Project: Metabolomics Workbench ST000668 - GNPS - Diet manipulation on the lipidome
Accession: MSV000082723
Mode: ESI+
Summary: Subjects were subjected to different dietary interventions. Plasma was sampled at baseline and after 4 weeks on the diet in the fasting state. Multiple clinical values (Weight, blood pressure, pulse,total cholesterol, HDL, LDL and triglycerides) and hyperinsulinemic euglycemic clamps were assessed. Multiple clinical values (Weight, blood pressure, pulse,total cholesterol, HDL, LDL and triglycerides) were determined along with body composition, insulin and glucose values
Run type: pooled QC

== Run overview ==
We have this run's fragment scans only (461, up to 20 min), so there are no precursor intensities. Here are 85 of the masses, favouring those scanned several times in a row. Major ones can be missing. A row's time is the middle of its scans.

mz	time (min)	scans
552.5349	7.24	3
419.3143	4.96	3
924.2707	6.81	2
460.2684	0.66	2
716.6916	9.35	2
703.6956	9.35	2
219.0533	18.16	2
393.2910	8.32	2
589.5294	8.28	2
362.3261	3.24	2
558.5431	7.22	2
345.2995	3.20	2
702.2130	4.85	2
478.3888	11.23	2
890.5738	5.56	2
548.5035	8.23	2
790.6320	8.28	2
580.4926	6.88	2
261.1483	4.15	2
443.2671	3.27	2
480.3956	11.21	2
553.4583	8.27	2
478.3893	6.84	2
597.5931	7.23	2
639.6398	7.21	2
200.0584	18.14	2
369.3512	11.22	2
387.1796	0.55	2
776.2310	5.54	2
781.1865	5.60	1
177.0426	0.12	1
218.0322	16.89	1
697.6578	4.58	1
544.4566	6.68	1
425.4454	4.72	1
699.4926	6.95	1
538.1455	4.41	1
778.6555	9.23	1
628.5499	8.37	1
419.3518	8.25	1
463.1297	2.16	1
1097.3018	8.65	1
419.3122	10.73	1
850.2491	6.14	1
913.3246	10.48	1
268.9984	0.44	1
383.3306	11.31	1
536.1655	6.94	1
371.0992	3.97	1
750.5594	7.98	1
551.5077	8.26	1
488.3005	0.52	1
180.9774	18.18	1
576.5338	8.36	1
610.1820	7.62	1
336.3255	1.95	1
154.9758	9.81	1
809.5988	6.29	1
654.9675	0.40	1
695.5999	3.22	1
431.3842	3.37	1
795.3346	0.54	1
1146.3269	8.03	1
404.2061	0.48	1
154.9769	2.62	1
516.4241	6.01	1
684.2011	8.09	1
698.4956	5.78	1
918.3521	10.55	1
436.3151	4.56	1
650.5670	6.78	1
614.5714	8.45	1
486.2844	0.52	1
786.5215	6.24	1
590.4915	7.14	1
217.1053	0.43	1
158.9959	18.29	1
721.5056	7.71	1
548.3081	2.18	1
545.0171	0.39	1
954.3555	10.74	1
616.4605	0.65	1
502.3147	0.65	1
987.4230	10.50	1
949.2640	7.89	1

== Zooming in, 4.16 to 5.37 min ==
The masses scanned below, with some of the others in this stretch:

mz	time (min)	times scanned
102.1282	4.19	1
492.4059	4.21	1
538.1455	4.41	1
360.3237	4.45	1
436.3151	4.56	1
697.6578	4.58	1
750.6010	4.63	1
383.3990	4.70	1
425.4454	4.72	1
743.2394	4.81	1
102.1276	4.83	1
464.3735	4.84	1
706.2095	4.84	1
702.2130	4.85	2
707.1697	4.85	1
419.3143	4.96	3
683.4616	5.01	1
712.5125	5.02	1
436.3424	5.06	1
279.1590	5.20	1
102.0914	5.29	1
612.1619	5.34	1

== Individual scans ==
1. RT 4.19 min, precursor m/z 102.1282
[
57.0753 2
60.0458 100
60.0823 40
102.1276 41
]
Ion formula probably C6H16N+. Much of the strong signal is not assigned to this ion.

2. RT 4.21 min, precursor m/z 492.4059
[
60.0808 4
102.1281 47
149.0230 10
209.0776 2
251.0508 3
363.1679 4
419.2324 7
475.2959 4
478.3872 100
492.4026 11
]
Ion formula probably C30H54NO4+.
Annotated peaks: m/z 492.4026 C30H54NO4+ (precursor); m/z 478.3872 C29H52NO4+; m/z 149.0230 C8H5O3+; m/z 102.1281 C6H16N+; m/z 60.0808 C3H10N+

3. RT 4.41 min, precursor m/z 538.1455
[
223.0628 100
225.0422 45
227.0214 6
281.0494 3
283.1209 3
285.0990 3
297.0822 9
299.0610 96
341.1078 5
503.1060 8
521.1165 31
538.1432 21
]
Likely siloxane background ion.

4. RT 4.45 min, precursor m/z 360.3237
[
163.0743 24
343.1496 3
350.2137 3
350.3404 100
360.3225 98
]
Ion formula probably C22H43NNaO+. This scan alone may not settle the call. Much of the strong signal is not assigned to this ion.

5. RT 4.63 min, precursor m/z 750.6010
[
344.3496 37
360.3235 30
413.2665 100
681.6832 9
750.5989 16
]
Candidate ion formulas, none certain: C41H85NO8P+, score 0.26; C48H80NO5+, score 0.22.

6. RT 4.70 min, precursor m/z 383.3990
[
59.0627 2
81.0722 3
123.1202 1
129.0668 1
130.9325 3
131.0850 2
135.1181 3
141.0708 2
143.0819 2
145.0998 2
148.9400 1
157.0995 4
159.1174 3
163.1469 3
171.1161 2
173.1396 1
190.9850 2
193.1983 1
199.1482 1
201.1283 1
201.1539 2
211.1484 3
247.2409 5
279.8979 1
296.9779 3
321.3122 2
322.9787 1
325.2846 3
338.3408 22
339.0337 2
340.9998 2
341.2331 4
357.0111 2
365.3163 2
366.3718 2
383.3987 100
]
Ion formula probably C24H51N2O+.

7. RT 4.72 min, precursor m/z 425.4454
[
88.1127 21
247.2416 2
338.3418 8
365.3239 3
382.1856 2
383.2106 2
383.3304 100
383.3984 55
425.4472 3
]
Ion formula probably C27H57N2O+. Much of the strong signal is not assigned to this ion.

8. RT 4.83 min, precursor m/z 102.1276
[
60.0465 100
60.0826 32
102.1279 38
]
Ion formula probably C6H16N+. Much of the strong signal is not assigned to this ion.

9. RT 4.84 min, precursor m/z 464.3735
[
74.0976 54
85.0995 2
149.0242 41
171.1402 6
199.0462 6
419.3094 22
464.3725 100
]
Ion formula probably C28H50NO4+.
Annotated peaks: m/z 464.3725 C28H50NO4+ (precursor); m/z 149.0242 C8H5O3+; m/z 74.0976 C4H12N+

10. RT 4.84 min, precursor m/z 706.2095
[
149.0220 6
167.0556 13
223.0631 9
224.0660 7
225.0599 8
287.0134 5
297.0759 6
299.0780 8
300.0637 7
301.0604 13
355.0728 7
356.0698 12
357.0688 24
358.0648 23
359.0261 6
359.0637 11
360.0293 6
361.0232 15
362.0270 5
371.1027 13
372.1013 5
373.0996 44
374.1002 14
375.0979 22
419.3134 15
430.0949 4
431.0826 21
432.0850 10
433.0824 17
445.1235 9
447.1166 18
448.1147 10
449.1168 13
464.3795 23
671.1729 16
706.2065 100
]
Precursor loses H2O + NH3 to 671.1729. Candidate ion formulas, none certain: C36H36NO14+, score 0.08.

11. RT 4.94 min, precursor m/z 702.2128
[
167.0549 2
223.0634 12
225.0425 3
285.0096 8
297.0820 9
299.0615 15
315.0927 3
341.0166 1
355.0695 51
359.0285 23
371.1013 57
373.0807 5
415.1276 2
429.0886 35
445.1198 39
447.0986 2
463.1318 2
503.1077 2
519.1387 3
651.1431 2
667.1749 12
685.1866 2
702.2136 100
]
Likely siloxane background ion.

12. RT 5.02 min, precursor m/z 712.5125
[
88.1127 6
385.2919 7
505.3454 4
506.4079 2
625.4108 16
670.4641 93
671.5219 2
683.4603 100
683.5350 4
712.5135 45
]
Precursor loses C3H6 to 670.4641. Small ions: 88.1127 C5H14N+.

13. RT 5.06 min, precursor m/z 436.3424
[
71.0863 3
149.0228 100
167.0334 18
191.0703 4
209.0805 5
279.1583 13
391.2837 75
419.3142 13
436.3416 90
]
C26H46NO4+; most likely C26H42O4 as [M+NH4]+. No structure assigned. Likely class: Benzene and substituted derivatives.
Annotated peaks: m/z 436.3416 C26H46NO4+ (precursor); m/z 419.3142 C26H43O4+; m/z 391.2837 C24H39O4+; m/z 279.1583 C16H23O4+; m/z 209.0805 C11H13O4+; m/z 191.0703 C11H11O3+; m/z 167.0334 C8H7O4+; m/z 149.0228 C8H5O3+

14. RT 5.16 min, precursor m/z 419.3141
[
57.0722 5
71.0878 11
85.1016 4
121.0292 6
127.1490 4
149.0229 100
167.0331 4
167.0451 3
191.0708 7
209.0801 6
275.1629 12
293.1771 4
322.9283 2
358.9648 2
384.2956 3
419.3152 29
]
Tentatively Diisononyl phthalate, CC(C)CCCCCCOC(=O)c1ccccc1C(=O)OCCCCCCC(C)C or a related isomer (C26H42O4, [M+H]+). Likely class: Benzene and substituted derivatives.
Annotated peaks: m/z 419.3152 C26H43O4+ (precursor); m/z 293.1771 C17H25O4+; m/z 275.1629 C17H23O3+; m/z 209.0801 C11H13O4+; m/z 191.0708 C11H11O3+; m/z 149.0229 C8H5O3+; m/z 127.1490 C9H19+; m/z 121.0292 C7H5O2+; m/z 85.1016 C6H13+

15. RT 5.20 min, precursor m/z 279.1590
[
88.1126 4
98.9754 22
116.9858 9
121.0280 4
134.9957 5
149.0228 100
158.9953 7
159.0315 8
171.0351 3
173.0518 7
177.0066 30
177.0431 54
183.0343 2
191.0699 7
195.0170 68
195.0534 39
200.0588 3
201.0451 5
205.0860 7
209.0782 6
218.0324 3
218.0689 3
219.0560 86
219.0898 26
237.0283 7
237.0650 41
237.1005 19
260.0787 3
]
C16H23O4+; most likely C16H22O4 as [M+H]+. No structure assigned. Much of the strong signal is not assigned to this ion.

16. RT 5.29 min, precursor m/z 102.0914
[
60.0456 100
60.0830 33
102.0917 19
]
Ion formula probably C5H12NO+.
Annotated peaks: m/z 102.0917 C5H12NO+ (precursor); m/z 60.0456 C2H6NO+

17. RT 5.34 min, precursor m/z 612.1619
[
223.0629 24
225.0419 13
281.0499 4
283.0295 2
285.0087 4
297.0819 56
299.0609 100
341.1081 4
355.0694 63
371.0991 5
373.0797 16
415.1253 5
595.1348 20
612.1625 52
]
Likely siloxane background ion.

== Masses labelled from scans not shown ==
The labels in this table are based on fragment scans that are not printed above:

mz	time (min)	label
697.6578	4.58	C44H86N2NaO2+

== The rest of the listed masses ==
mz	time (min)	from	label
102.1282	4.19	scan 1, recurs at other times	tentatively C6H16N+ (the spectrum may be mixed) (perhaps background, or a peak's tail)
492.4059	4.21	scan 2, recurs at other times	tentatively C30H54NO4+ (perhaps background, or a peak's tail)
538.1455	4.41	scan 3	probably a siloxane background ion
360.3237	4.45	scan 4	tentatively C22H43NNaO+ (the spectrum may be mixed)
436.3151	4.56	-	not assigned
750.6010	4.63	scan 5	not assigned
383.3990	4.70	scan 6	tentatively C24H51N2O+
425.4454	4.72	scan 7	tentatively C27H57N2O+ (the spectrum may be mixed)
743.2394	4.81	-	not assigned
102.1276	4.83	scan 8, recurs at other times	tentatively C6H16N+ (the spectrum may be mixed) (perhaps background, or a peak's tail)
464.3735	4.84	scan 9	tentatively C28H50NO4+
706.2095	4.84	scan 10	not assigned
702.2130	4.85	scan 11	probably a siloxane background ion
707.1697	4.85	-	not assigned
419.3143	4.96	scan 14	tentatively Diisononyl phthalate or an isomer, C26H42O4 [M+H]+, usually a lab contaminant
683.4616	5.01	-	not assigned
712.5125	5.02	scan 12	not assigned
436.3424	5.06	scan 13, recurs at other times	probably C26H42O4 [M+NH4]+ (perhaps background, or a peak's tail)
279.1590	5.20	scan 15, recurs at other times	probably C16H22O4 [M+H]+ (the spectrum may be mixed) (perhaps background, or a peak's tail)
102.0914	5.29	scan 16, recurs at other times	tentatively C5H12NO+ (perhaps background, or a peak's tail)
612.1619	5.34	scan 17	probably a siloxane background ion